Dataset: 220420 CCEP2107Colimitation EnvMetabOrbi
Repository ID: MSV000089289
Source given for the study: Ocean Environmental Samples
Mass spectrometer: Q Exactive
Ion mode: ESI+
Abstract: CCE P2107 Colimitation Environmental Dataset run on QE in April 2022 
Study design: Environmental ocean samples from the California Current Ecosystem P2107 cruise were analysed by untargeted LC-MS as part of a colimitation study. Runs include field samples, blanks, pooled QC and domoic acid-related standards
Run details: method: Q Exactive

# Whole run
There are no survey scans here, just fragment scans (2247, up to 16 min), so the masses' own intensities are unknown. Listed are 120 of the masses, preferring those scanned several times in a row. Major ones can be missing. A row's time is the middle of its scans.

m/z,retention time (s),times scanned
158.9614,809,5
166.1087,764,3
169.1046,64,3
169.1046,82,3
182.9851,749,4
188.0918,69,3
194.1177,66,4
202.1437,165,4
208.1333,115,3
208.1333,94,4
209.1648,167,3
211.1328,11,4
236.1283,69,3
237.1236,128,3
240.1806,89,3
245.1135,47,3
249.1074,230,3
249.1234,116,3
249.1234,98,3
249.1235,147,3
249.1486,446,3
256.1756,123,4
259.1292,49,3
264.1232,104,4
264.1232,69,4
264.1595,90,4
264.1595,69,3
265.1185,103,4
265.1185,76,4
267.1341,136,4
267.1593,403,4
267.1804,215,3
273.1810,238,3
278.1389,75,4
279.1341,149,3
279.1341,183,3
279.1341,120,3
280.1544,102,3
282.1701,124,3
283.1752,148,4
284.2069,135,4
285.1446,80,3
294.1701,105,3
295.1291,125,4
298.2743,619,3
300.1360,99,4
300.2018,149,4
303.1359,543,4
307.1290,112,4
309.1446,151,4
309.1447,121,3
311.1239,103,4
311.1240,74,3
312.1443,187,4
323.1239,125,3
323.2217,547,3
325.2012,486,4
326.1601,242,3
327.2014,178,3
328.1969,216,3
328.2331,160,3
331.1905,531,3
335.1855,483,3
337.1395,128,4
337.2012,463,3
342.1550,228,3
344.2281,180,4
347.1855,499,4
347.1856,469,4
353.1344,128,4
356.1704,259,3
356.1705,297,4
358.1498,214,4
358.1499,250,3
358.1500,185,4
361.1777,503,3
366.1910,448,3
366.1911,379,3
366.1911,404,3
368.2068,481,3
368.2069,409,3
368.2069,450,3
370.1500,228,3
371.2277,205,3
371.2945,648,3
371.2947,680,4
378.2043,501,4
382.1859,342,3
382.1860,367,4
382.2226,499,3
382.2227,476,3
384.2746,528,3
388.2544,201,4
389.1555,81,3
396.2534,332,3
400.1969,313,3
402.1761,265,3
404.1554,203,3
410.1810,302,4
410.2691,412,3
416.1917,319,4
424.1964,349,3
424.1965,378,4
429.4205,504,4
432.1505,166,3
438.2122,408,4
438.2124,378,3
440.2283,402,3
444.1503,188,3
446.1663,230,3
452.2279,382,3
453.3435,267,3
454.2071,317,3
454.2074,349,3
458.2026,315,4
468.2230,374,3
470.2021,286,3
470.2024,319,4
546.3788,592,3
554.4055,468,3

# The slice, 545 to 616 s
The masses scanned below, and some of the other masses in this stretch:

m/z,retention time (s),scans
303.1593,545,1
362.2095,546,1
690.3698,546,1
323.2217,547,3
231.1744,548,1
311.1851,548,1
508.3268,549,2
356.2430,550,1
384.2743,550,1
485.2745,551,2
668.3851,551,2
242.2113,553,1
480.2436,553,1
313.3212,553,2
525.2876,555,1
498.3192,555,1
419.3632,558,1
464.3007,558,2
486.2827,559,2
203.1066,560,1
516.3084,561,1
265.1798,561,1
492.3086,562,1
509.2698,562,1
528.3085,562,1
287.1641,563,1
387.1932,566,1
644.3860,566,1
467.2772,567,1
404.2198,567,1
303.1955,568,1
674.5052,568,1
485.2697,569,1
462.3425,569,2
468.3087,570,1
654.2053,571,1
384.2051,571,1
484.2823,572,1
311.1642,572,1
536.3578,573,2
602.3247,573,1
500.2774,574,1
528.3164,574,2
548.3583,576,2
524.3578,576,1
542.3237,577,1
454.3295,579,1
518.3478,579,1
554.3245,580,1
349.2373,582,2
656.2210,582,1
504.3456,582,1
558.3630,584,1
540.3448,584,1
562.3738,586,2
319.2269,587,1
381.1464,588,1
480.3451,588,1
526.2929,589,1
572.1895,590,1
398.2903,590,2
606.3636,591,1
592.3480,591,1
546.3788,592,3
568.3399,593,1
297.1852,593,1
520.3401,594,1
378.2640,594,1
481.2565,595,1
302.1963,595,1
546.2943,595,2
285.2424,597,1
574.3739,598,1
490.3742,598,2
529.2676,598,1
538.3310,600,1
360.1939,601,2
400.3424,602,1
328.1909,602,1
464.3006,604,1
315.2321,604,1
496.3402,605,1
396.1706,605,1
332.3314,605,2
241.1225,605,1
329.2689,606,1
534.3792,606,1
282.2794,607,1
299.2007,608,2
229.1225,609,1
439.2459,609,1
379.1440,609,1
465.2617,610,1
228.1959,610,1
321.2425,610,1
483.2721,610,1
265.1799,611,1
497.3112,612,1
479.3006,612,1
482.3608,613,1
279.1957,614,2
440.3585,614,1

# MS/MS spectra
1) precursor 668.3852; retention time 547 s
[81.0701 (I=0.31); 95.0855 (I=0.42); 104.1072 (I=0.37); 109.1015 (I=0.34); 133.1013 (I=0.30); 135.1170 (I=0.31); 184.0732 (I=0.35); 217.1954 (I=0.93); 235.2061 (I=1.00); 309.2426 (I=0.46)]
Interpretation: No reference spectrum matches. Candidate ion formulas, none certain: C31H58NO14+, score 0.84. If C31H58NO14+: assigned ions: 309.2426 C19H33O3+, 235.2061 C16H27O+, 217.1954 C16H25+, 135.1170 C10H15+, 133.1013 C10H13+, 109.1015 C8H13+, 95.0855 C7H11+, 81.0701 C6H9+.

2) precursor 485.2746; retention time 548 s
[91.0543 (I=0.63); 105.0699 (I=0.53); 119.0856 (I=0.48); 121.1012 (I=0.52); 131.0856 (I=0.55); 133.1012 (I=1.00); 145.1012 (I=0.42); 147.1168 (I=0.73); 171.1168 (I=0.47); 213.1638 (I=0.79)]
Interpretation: A weak lead: MGMG 16:4, C25H40O9, [M+H]+.
Fragment ions: 91.0543 C7H7+; 105.0699 C8H9+; 119.0856 C9H11+; 121.1012 C9H13+; 131.0856 C10H11+; 133.1012 C10H13+; 145.1012 C11H13+; 147.1168 C11H15+; 171.1168 C13H15+; 213.1638 C16H21+

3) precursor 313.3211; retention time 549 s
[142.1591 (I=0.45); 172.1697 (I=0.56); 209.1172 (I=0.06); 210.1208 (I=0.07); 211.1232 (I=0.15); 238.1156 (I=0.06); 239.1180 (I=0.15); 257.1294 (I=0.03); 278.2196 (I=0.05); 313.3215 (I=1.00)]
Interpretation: Ion C19H41N2O+, likely [M+H]+ of C19H40N2O; structure open. A better scan would help confirm this.
Fragment ions: 142.1591 C9H20N+ (C10H21NO lost); 172.1697 C10H22NO+ (C9H19N lost); 313.3215 precursor

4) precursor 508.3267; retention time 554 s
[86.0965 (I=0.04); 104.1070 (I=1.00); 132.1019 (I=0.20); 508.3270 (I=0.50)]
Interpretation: [M+H]+ of C28H45NO7; probably CCC=CCC=CCC=CCC=CCC=CCC(=O)OCC(O)COC(OCC[N+](C)(C)C)C(=O)[O-] or a near isomer.
Fragment ions: 86.0965 C5H12N+; 104.1070 C5H14NO+; 132.1019 C6H14NO2+; 508.3270 precursor

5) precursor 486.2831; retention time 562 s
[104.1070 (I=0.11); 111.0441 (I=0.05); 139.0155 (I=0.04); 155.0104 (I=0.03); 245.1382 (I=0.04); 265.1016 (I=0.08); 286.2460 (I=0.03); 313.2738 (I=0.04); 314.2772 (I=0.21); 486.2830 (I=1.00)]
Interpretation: Ion C26H41NNaO6+, likely [M+Na]+ of C26H41NO6; structure open. This ion alone may not settle the call.
Fragment ions: 104.1070 C5H14NO+; 111.0441 C6H7O2+; 245.1382 C12H21O5+; 313.2738 C19H37O3+ (C7H4NNaO3 lost); 486.2830 precursor

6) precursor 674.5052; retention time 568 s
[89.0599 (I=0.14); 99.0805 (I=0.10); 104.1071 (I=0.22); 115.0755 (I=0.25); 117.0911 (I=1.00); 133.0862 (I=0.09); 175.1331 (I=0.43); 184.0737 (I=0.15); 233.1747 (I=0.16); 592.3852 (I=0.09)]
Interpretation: Composition C33H72NO12+; not identified further. Class: Organooxygen compounds.
Fragment ions: 89.0599 C4H9O2+; 99.0805 C6H11O+; 115.0755 C6H11O2+; 117.0911 C6H13O2+; 133.0862 C6H13O3+; 175.1331 C9H19O3+; 233.1747 C12H25O4+

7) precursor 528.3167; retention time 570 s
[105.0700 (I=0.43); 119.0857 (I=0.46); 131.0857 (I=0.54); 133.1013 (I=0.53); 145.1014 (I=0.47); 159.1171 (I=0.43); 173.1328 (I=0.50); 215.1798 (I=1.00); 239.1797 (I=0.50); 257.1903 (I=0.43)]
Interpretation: Best ion formula, uncertain: C27H46NO9+.
Fragment ions: 105.0700 C8H9+; 119.0857 C9H11+; 131.0857 C10H11+; 133.1013 C10H13+; 145.1014 C11H13+; 159.1171 C12H15+; 173.1328 C13H17+; 215.1798 C16H23+; 239.1797 C18H23+; 257.1903 C18H25O+

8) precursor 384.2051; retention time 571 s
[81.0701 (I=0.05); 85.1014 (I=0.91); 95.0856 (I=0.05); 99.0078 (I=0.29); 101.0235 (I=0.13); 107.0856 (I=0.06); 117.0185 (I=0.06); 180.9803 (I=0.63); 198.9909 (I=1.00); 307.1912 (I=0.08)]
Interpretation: Ion C16H34NO7S+, likely [M+NH4]+ of C16H30O7S; structure open. Class: Fatty Acyls.
Possible structures for C16H30O7S [M+NH4]+ (probability): 1,4-di(hexan-2-yloxy)-1,4-dioxobutane-2-sulfonic acid, CCCCC(C)OC(=O)CC(C(=O)OC(C)CCCC)S(=O)(=O)O: 0.06; CC(C)CC(C)OC(=O)CC(C(=O)OC(C)CC(C)C)S(=O)(=O)O: 0.05; 1,4-bis(2-ethylbutoxy)-1,4-dioxobutane-2-sulfonic acid, CCC(CC)COC(=O)CC(C(=O)OCC(CC)CC)S(=O)(=O)O: 0.04; 1,4-dihexoxy-1,4-dioxobutane-2-sulfonic acid, CCCCCCOC(=O)CC(C(=O)OCCCCCC)S(=O)(=O)O: 0.03; CC(OC(=O)CC(C(=O)OC(C)C(C)(C)C)S(=O)(=O)O)C(C)(C)C: 0.03; something else: 0.79
Fragment ions: 81.0701 C6H9+; 85.1014 C6H13+; 95.0856 C7H11+; 99.0078 C4H3O3+; 101.0235 C4H5O3+; 107.0856 C8H11+; 117.0185 C4H5O4+; 180.9803 C4H5O6S+; 198.9909 C4H7O7S+ (C12H27N lost)

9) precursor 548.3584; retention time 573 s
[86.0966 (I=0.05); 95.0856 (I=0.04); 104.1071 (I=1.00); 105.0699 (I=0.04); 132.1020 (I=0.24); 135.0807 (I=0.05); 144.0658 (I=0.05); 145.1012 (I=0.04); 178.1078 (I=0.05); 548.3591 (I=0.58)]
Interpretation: Best ion formula, uncertain: C31H50NO7+. This ion alone may not settle the call.
Fragment ions: 86.0966 C5H12N+; 95.0856 C7H11+; 104.1071 C5H14NO+; 105.0699 C8H9+; 132.1020 C6H14NO2+; 135.0807 C9H11O+; 144.0658 C6H10NO3+; 145.1012 C11H13+; 178.1078 C7H16NO4+; 548.3591 precursor

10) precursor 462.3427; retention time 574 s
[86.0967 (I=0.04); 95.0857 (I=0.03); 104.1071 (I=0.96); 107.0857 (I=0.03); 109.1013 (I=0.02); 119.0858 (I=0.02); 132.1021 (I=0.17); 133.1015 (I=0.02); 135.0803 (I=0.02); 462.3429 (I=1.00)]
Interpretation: [M+H]+ of C24H47NO7; a weak lead is LDGCC 14:0, CCCCCCCCCCCCCC(=O)OCC(O)COC(OCC[N+](C)(C)C)C(=O)[O-] or something close to it.
Possible structures for C24H47NO7 [M+H]+ (probability): LDGCC 14:0, CCCCCCCCCCCCCC(=O)OCC(O)COC(OCC[N+](C)(C)C)C(=O)[O-]: 0.44; something else: 0.56
Fragment ions: 104.1071 C5H14NO+; 132.1021 C6H14NO2+; 462.3429 precursor

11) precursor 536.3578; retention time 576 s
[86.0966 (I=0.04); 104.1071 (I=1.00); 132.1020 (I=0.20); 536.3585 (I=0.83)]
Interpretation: [M+H]+ of C30H49NO7; probably LDGCC 20:5, CCC=CCC=CCC=CCC=CCC=CCCCC(=O)OCC(O)COC(OCC[N+](C)(C)C)C(=O)[O-] or a near isomer. A better scan would help confirm this.
Possible structures for C30H49NO7 [M+H]+ (probability): LDGCC 20:5, CCC=CCC=CCC=CCC=CCC=CCCCC(=O)OCC(O)COC(OCC[N+](C)(C)C)C(=O)[O-]: 0.23; something else: 0.77
Fragment ions: 104.1071 C5H14NO+; 132.1020 C6H14NO2+; 536.3585 precursor

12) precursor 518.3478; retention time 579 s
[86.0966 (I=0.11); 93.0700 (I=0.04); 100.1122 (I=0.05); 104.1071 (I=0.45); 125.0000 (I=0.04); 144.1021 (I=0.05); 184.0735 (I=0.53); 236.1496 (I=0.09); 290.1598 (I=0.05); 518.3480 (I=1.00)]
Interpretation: Fragments are those of a lyso-DGTS or lyso-DGTA betaine lipid. Mass fits LDGTS 20:6, C30H47NO6, as [M+H]+.
Fragment ions: 93.0700 C7H9+; 100.1122 C6H14N+; 144.1021 C7H14NO2+; 236.1496 C10H22NO5+; 290.1598 C13H24NO6+; 518.3480 precursor

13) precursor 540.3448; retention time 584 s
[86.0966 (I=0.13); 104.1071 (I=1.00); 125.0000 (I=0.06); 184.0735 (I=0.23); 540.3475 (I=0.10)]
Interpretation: Composition C29H51NO6P+; not identified further. Class: Glycerophospholipids.
Fragment ions: 86.0966 C5H12N+; 104.1071 C5H14NO+; 125.0000 C2H6O4P+; 184.0735 C5H15NO4P+; 540.3475 precursor

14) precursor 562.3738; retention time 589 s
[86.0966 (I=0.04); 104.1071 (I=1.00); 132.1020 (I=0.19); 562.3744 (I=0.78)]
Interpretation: Best ion formula, uncertain: C32H52NO7+. Class: Glycerolipids.
Fragment ions: 104.1071 C5H14NO+; 132.1020 C6H14NO2+; 562.3744 precursor

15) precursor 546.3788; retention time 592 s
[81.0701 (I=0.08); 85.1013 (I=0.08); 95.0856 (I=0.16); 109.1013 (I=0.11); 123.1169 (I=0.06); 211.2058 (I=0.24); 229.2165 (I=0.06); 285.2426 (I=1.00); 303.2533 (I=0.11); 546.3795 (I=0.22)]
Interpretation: Composition C32H52NO6+; not identified further. A better scan would help confirm this.
Fragment ions: 81.0701 C6H9+; 85.1013 C6H13+; 95.0856 C7H11+; 109.1013 C8H13+; 123.1169 C9H15+; 211.2058 C14H27O+; 229.2165 C14H29O2+; 285.2426 C17H33O3+; 303.2533 C17H35O4+; 546.3795 precursor

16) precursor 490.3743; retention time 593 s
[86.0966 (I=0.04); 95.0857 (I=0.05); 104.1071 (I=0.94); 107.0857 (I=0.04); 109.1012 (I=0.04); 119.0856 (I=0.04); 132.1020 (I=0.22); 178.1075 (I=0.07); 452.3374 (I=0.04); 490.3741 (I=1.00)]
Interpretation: [M+H]+ of C26H51NO7; probably LDGCC 16:0, CCCCCCCCCCCCCCCC(=O)OCC(O)COC(OCC[N+](C)(C)C)C(=O)[O-] or a near isomer.
Fragment ions: 86.0966 C5H12N+; 95.0857 C7H11+; 104.1071 C5H14NO+; 107.0857 C8H11+; 109.1012 C8H13+; 119.0856 C9H11+; 132.1020 C6H14NO2+; 178.1075 C7H16NO4+; 490.3741 precursor

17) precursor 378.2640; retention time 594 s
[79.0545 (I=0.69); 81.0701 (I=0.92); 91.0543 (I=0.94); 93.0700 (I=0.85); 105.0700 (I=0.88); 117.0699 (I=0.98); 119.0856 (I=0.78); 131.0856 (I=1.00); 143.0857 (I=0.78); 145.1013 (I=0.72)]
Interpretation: Composition C22H36NO4+; not identified further.
Fragment ions: 79.0545 C6H7+; 81.0701 C6H9+; 91.0543 C7H7+; 93.0700 C7H9+; 105.0700 C8H9+; 117.0699 C9H9+; 119.0856 C9H11+; 131.0856 C10H11+; 143.0857 C11H11+; 145.1013 C11H13+

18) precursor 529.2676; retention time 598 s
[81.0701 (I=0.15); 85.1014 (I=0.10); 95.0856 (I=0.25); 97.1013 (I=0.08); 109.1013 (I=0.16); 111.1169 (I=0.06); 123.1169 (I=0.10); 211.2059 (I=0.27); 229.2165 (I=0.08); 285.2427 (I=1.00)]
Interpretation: Probably SQMG 14:0, C23H44O11S, as [M+H]+.
Fragment ions: 81.0701 C6H9+; 85.1014 C6H13+; 95.0856 C7H11+; 97.1013 C7H13+; 109.1013 C8H13+; 111.1169 C8H15+; 123.1169 C9H15+; 211.2059 C14H27O+; 229.2165 C14H29O2+; 285.2427 C17H33O3+

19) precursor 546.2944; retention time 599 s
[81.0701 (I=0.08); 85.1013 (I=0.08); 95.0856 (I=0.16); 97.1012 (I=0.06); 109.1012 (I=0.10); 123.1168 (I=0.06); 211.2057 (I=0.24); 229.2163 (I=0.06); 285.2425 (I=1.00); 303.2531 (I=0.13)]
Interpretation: Comes out with scan 18, and the two masses fit one molecule, C23H44O11S, as [M+H]+ there and [M+NH4]+ here. A weak lead: SQMG 14:0, C23H44O11S, [M+NH4]+.
Fragment ions: 81.0701 C6H9+; 85.1013 C6H13+; 95.0856 C7H11+; 97.1012 C7H13+; 109.1012 C8H13+; 123.1168 C9H15+; 211.2057 C14H27O+; 229.2163 C14H29O2+; 285.2425 C17H33O3+; 303.2531 C17H35O4+

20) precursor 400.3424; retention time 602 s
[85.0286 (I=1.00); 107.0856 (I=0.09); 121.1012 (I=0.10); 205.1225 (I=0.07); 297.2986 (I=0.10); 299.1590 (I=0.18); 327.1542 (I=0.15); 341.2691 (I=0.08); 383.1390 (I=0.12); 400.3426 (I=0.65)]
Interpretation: [M+H]+ of CAR 16:0, C23H45NO4 (rule-based lipid annotation).
Fragment ions: 85.0286 C4H5O2+; 107.0856 C8H11+; 121.1012 C9H13+; 205.1225 C13H17O2+; 341.2691 C20H37O4+ (C3H9N lost); 400.3426 precursor

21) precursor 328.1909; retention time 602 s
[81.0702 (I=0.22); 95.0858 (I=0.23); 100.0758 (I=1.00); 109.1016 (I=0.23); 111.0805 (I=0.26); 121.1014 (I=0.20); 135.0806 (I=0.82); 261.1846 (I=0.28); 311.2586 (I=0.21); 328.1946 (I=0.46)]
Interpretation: Composition C20H26NO3+; not identified further.
Fragment ions: 81.0702 C6H9+; 95.0858 C7H11+; 100.0758 C5H10NO+; 109.1016 C8H13+; 111.0805 C7H11O+; 121.1014 C9H13+; 135.0806 C9H11O+ (C11H15NO2 lost); 261.1846 C17H25O2+ (C3HNO lost); 328.1946 precursor

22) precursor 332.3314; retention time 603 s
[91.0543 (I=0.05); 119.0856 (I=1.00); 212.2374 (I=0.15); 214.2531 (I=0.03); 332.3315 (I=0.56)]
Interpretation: Composition C23H42N+; not identified further. Class: Benzene and substituted derivatives.
Fragment ions: 91.0543 C7H7+; 119.0856 C9H11+; 212.2374 C14H30N+ (C9H12 lost); 332.3315 precursor

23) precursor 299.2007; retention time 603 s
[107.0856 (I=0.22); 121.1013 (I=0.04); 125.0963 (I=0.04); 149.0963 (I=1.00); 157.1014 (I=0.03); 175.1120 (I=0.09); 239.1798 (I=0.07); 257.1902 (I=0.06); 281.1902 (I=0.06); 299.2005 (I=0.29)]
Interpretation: Composition C20H27O2+; not identified further.
Fragment ions: 107.0856 C8H11+ (C12H16O2 lost); 125.0963 C8H13O+ (C12H14O lost); 149.0963 C10H13O+ (C10H14O lost); 175.1120 C12H15O+ (C8H12O lost); 239.1798 C18H23+ (C2H4O2 lost); 257.1902 C18H25O+ (C2H2O lost); 281.1902 C20H25O+ (H2O lost); 299.2005 precursor

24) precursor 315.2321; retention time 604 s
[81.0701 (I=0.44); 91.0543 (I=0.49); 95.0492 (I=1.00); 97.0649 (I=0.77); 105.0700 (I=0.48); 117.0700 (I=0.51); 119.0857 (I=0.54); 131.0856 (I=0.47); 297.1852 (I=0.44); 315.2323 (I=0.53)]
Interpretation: Composition C21H31O2+; not identified further.
Fragment ions: 81.0701 C6H9+; 91.0543 C7H7+; 95.0492 C6H7O+; 97.0649 C6H9O+; 105.0700 C8H9+; 117.0700 C9H9+ (C12H22O2 lost); 119.0857 C9H11+ (C12H20O2 lost); 131.0856 C10H11+ (C11H20O2 lost); 315.2323 precursor

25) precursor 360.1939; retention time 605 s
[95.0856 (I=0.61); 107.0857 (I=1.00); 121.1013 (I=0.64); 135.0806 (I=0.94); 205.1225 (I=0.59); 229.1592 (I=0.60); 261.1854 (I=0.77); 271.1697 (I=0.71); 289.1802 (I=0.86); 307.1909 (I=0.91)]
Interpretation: Best ion formula, uncertain: C18H31ClNO4+. A better scan would help confirm this.
Fragment ions: 95.0856 C7H11+; 107.0857 C8H11+; 121.1013 C9H13+; 135.0806 C9H11O+; 229.1592 C16H21O+; 261.1854 C17H25O2+

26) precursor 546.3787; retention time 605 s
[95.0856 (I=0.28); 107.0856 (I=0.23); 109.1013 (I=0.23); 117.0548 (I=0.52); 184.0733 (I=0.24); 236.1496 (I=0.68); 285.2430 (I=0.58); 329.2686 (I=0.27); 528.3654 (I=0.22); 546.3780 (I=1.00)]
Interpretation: [M+H]+ of LDGTS 22:6, C32H51NO6 (rule-based lipid annotation).
Fragment ions: 95.0856 C7H11+; 107.0856 C8H11+; 109.1013 C8H13+; 117.0548 C5H9O3+; 236.1496 C10H22NO5+; 285.2430 C17H33O3+; 329.2686 C19H37O4+; 546.3780 precursor

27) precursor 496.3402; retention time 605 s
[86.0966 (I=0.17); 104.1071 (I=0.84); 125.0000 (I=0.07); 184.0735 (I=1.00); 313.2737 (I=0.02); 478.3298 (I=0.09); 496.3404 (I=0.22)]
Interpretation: lysophosphatidylcholine; LPC 16:0; C24H50NO7P; [M+H]+.
Fragment ions: 86.0966 C5H12N+; 104.1071 C5H14NO+; 125.0000 C2H6O4P+; 184.0735 C5H15NO4P+; 478.3298 C24H49NO6P+ (H2O lost); 496.3404 precursor

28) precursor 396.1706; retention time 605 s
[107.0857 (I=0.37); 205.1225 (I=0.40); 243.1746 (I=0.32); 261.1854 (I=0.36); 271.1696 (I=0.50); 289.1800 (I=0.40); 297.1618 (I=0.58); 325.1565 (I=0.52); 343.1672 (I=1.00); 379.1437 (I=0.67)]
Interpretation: Composition C18H32Cl2NO4+; not identified further.
Fragment ions: 107.0857 C8H11+; 205.1225 C13H17O2+; 243.1746 C17H23O+; 261.1854 C17H25O2+; 297.1618 C17H26ClO2+; 379.1437 C18H29Cl2O4+ (NH3 lost)

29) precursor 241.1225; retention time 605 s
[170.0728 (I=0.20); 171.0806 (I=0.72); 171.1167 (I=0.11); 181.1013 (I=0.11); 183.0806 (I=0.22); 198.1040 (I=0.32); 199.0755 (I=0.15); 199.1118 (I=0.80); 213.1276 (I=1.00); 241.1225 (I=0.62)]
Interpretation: Composition C16H17O2+; not identified further.
Fragment ions: 170.0728 C12H10O+•; 171.0806 C12H11O+ (C4H6O lost); 171.1167 C13H15+ (C3H2O2 lost); 181.1013 C14H13+ (C2H4O2 lost); 183.0806 C13H11O+ (C3H6O lost); 198.1040 C14H14O+•; 199.0755 C13H11O2+ (C3H6 lost); 199.1118 C14H15O+ (C2H2O lost); 213.1276 C15H17O+ (CO lost); 241.1225 precursor

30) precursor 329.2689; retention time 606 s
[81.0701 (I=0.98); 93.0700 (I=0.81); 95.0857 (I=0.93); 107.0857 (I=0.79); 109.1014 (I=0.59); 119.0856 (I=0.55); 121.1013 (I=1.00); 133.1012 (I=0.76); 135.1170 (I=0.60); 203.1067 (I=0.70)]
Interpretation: Composition C19H37O4+; not identified further.
Fragment ions: 81.0701 C6H9+; 93.0700 C7H9+; 95.0857 C7H11+; 107.0857 C8H11+; 109.1014 C8H13+; 119.0856 C9H11+; 121.1013 C9H13+; 133.1012 C10H13+; 135.1170 C10H15+

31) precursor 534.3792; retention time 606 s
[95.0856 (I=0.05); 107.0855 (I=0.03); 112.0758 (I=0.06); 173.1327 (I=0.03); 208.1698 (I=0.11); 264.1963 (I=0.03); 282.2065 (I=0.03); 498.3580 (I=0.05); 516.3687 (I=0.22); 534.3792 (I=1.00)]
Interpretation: Composition C31H52NO6+; not identified further.
Fragment ions: 95.0856 C7H11+; 107.0855 C8H11+; 112.0758 C6H10NO+; 173.1327 C13H17+; 208.1698 C13H22NO+; 264.1963 C16H26NO2+; 282.2065 C16H28NO3+; 498.3580 C31H48NO4+ (2 H2O lost); 516.3687 C31H50NO5+ (H2O lost); 534.3792 precursor

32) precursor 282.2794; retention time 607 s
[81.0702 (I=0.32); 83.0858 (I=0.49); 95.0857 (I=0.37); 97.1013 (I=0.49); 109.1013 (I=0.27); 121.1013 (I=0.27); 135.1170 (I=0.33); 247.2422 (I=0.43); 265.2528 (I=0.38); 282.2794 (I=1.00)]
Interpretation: Lipid FA 18:1 amide (C18H35NO, [M+H]+), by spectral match. The chain is known only by its carbons and double bonds. Compound class: fatty acid amide.
Fragment ions: 81.0702 C6H9+; 83.0858 C6H11+ (C12H25NO lost); 95.0857 C7H11+ (C11H25NO lost); 97.1013 C7H13+ (C11H23NO lost); 109.1013 C8H13+ (C10H23NO lost); 121.1013 C9H13+; 135.1170 C10H15+; 247.2422 C18H31+ (H2O + NH3 lost); 265.2528 C18H33O+ (NH3 lost); 282.2794 precursor

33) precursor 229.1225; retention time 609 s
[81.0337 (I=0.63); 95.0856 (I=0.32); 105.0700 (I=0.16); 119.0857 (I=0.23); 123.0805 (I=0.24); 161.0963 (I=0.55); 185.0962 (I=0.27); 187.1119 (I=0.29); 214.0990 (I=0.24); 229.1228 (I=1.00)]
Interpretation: Composition C15H17O2+; not identified further.
Fragment ions: 81.0337 C5H5O+ (C10H12O lost); 95.0856 C7H11+ (C8H6O2 lost); 105.0700 C8H9+ (C7H8O2 lost); 119.0857 C9H11+ (C6H6O2 lost); 123.0805 C8H11O+ (C7H6O lost); 161.0963 C11H13O+ (C4H4O lost); 185.0962 C13H13O+ (C2H4O lost); 187.1119 C13H15O+ (C2H2O lost); 214.0990 C14H14O2+•; 229.1228 precursor

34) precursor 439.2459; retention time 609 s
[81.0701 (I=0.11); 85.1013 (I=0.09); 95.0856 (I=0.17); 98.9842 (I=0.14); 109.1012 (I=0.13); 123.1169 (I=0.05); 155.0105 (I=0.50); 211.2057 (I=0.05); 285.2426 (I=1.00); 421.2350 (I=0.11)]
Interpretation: Composition C20H40O8P+; not identified further. Class: Glycerophospholipids.
Fragment ions: 81.0701 C6H9+; 85.1013 C6H13+; 95.0856 C7H11+; 98.9842 H4O4P+; 109.1012 C8H13+; 123.1169 C9H15+; 155.0105 C3H8O5P+; 211.2057 C14H27O+; 285.2426 C17H33O3+ (C3H7O5P lost); 421.2350 C20H38O7P+ (H2O lost)

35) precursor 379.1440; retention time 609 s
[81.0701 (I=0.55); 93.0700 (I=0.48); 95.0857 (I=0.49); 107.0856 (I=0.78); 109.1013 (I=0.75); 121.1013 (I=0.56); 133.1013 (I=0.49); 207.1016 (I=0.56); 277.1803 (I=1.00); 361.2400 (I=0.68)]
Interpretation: Best ion formula, uncertain: C18H29Cl2O4+. This ion alone may not settle the call.
Fragment ions: 81.0701 C6H9+; 93.0700 C7H9+; 95.0857 C7H11+; 107.0856 C8H11+; 109.1013 C8H13+; 121.1013 C9H13+; 133.1013 C10H13+; 207.1016 C12H15O3+; 277.1803 C17H25O3+

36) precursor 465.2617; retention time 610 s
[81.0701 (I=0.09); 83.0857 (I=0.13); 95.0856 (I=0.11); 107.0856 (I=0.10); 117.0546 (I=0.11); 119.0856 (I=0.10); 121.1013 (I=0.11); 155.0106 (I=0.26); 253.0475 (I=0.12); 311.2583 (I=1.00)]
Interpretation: Best ion formula, uncertain: C22H42O8P+.
Fragment ions: 81.0701 C6H9+; 83.0857 C6H11+; 95.0856 C7H11+; 107.0856 C8H11+; 117.0546 C5H9O3+; 119.0856 C9H11+; 121.1013 C9H13+; 155.0106 C3H8O5P+; 253.0475 C8H14O7P+; 311.2583 C19H35O3+ (C3H7O5P lost)

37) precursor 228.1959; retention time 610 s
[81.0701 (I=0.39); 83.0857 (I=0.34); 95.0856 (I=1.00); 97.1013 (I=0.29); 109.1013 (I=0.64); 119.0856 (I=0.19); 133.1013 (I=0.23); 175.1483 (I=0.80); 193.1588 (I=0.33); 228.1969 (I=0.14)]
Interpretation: Composition C13H26NO2+; not identified further. Class: Fatty Acyls.
Fragment ions: 81.0701 C6H9+ (C7H17NO2 lost); 83.0857 C6H11+ (C7H15NO2 lost); 95.0856 C7H11+ (C6H15NO2 lost); 97.1013 C7H13+ (C6H13NO2 lost); 109.1013 C8H13+ (C5H13NO2 lost); 119.0856 C9H11+; 133.1013 C10H13+; 175.1483 C13H19+ (2 H2O + NH3 lost); 193.1588 C13H21O+ (H2O + NH3 lost); 228.1969 precursor

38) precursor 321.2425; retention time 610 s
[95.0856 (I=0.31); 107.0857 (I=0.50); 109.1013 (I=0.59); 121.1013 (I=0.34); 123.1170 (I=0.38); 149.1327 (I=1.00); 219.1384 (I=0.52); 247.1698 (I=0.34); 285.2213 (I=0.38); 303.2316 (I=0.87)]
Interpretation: Ion C20H33O3+, likely [M+H]+ of C20H32O3; structure open. Class: Prenol lipids.
Fragment ions: 95.0856 C7H11+; 107.0857 C8H11+; 109.1013 C8H13+; 121.1013 C9H13+; 123.1170 C9H15+ (C11H18O3 lost); 149.1327 C11H17+ (C9H16O3 lost); 219.1384 C14H19O2+ (C6H14O lost); 247.1698 C16H23O2+ (C4H10O lost); 285.2213 C20H29O+ (2 H2O lost); 303.2316 C20H31O2+ (H2O lost)

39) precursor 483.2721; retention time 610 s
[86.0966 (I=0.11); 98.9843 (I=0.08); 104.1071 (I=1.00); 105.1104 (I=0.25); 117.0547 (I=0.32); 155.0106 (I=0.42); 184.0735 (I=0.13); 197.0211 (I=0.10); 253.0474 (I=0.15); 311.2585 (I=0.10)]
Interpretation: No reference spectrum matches. No formula scored well. Low-mass fragments fit 117.0547 C5H9O3+, 104.1071 C5H14NO+, 86.0966 C5H12N+. Possible markers: 104.1071 (choline).

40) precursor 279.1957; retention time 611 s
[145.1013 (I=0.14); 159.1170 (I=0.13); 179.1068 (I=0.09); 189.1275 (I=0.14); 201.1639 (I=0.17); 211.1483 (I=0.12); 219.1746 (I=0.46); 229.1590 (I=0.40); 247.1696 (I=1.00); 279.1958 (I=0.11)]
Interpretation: Composition C17H27O3+; not identified further.
Fragment ions: 145.1013 C11H13+ (C6H14O3 lost); 159.1170 C12H15+ (C5H12O3 lost); 179.1068 C11H15O2+ (C6H12O lost); 189.1275 C13H17O+ (C4H10O2 lost); 201.1639 C15H21+ (C2H6O3 lost); 211.1483 C16H19+; 219.1746 C15H23O+ (C2H4O2 lost); 229.1590 C16H21O+; 247.1696 C16H23O2+ (CH4O lost); 279.1958 precursor

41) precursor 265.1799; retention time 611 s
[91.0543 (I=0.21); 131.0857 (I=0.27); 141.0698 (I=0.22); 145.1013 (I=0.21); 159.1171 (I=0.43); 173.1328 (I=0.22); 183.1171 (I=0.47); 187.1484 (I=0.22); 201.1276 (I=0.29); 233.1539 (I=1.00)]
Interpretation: Composition C16H25O3+; not identified further.
Fragment ions: 91.0543 C7H7+ (C9H18O3 lost); 131.0857 C10H11+ (C6H14O3 lost); 141.0698 C11H9+; 145.1013 C11H13+ (C5H12O3 lost); 159.1171 C12H15+ (C4H10O3 lost); 173.1328 C13H17+ (C3H8O3 lost); 183.1171 C14H15+; 187.1484 C14H19+ (C2H6O3 lost); 201.1276 C14H17O+; 233.1539 C15H21O2+ (CH4O lost)

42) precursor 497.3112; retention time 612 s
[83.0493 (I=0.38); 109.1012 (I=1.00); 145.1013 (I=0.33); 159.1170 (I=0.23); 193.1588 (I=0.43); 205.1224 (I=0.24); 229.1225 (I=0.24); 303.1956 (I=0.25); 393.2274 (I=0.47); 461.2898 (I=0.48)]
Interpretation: Composition C27H45O8+; not identified further.
Fragment ions: 83.0493 C5H7O+; 109.1012 C8H13+; 145.1013 C11H13+; 159.1170 C12H15+; 193.1588 C13H21O+; 205.1224 C13H17O2+; 229.1225 C15H17O2+; 303.1956 C19H27O3+ (C8H18O5 lost); 393.2274 C22H33O6+ (C5H12O2 lost); 461.2898 C27H41O6+ (2 H2O lost)

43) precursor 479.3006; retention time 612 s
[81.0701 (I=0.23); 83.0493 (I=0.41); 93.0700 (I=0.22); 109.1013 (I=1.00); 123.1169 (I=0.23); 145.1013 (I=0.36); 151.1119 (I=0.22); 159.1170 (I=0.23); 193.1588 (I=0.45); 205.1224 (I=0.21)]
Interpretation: Composition C27H43O7+; not identified further.
Fragment ions: 81.0701 C6H9+; 83.0493 C5H7O+; 93.0700 C7H9+; 109.1013 C8H13+; 123.1169 C9H15+; 145.1013 C11H13+; 151.1119 C10H15O+; 159.1170 C12H15+; 193.1588 C13H21O+; 205.1224 C13H17O2+

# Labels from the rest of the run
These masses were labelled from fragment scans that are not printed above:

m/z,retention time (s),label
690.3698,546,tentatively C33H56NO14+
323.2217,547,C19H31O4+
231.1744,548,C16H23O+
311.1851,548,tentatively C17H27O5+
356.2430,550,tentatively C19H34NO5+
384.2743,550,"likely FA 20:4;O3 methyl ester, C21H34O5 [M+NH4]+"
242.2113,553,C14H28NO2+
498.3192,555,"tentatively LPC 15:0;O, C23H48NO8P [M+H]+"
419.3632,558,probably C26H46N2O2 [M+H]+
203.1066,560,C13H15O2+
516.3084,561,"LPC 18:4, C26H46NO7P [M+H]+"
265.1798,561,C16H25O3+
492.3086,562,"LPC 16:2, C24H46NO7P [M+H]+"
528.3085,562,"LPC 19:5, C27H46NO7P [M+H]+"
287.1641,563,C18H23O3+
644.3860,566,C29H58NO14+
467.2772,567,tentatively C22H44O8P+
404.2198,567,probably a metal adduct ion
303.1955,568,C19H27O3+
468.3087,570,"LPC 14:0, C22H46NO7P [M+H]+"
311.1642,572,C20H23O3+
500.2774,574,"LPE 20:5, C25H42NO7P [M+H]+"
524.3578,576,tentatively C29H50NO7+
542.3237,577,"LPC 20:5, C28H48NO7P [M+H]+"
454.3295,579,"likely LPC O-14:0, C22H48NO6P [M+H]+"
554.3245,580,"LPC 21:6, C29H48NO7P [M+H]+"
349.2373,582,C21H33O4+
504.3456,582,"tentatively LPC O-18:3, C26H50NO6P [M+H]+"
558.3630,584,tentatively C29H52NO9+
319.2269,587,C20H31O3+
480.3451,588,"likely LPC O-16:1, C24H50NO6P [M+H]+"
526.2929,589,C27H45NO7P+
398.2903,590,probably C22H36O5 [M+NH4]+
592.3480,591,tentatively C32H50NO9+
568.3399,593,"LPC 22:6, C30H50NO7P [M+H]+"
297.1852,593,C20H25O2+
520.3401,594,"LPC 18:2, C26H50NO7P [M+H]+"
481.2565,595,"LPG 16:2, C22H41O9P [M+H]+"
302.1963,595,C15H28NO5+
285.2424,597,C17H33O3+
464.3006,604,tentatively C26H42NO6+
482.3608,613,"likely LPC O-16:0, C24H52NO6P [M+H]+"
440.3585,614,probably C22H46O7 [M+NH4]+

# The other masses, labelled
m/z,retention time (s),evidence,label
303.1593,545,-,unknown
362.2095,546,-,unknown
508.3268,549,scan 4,"likely CCC=CCC=CCC=CCC=CCC=CCC(=O)OCC(O)COC(OCC[N+](C)(C)C)C(=O)[O-] or an isomer, C28H45NO7 [M+H]+"
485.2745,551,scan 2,"tentatively MGMG 16:4, C25H40O9 [M+H]+"
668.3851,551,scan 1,unknown
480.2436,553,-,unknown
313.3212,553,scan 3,probably C19H40N2O [M+H]+
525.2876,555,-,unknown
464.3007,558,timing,probably [M+H]+ of the molecule that gives 486.2827 (C26H41NO6)
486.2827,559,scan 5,probably C26H41NO6 [M+Na]+
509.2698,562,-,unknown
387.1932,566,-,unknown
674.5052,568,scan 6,C33H72NO12+
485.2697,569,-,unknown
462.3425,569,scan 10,"tentatively LDGCC 14:0 or an isomer, C24H47NO7 [M+H]+"
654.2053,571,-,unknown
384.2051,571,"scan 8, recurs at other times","probably C16H30O7S [M+NH4]+ (perhaps background, or a peak's tail)"
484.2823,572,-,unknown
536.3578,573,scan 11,"likely LDGCC 20:5 or an isomer, C30H49NO7 [M+H]+"
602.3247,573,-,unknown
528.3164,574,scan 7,tentatively C27H46NO9+
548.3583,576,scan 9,tentatively C31H50NO7+
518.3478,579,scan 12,"LDGTS 20:6, C30H47NO6 [M+H]+"
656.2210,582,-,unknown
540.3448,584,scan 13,C29H51NO6P+
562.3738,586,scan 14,tentatively C32H52NO7+
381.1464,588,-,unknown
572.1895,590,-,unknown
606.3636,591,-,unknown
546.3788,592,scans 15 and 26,"LDGTS 22:6, C32H51NO6 [M+H]+"
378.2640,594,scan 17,C22H36NO4+
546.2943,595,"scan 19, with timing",probably [M+NH4]+ of the molecule that gives 529.2676 (likely SQMG 14:0)
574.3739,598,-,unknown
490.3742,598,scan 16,"likely LDGCC 16:0 or an isomer, C26H51NO7 [M+H]+"
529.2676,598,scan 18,"likely SQMG 14:0, C23H44O11S [M+H]+"
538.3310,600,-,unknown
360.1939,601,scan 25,tentatively C18H31ClNO4+
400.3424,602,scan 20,"CAR 16:0, C23H45NO4 [M+H]+"
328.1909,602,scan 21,C20H26NO3+
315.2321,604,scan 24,C21H31O2+
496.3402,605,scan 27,"LPC 16:0, C24H50NO7P [M+H]+"
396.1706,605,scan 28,C18H32Cl2NO4+
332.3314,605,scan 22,C23H42N+
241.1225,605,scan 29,C16H17O2+
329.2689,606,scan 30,C19H37O4+
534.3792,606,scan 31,C31H52NO6+
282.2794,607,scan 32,"putatively FA 18:1 amide, C18H35NO [M+H]+, usually a lab contaminant"
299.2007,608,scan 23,C20H27O2+
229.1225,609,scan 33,C15H17O2+
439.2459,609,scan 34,C20H40O8P+
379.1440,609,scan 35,tentatively C18H29Cl2O4+
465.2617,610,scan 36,tentatively C22H42O8P+
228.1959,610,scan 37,C13H26NO2+
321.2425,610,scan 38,probably C20H32O3 [M+H]+
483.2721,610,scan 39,unknown
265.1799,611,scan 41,C16H25O3+
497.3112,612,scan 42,C27H45O8+
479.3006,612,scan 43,C27H43O7+
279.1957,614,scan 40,C17H27O3+

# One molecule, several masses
- At 559 s, 2 masses probably come from one molecule, C26H41NO6: 486.2827 [M+Na]+ and 464.3007 [M+H]+.
- At 598 s, 2 masses probably come from one molecule, likely SQMG 14:0 (C23H44O11S): 529.2676 [M+H]+ and 546.2943 [M+NH4]+.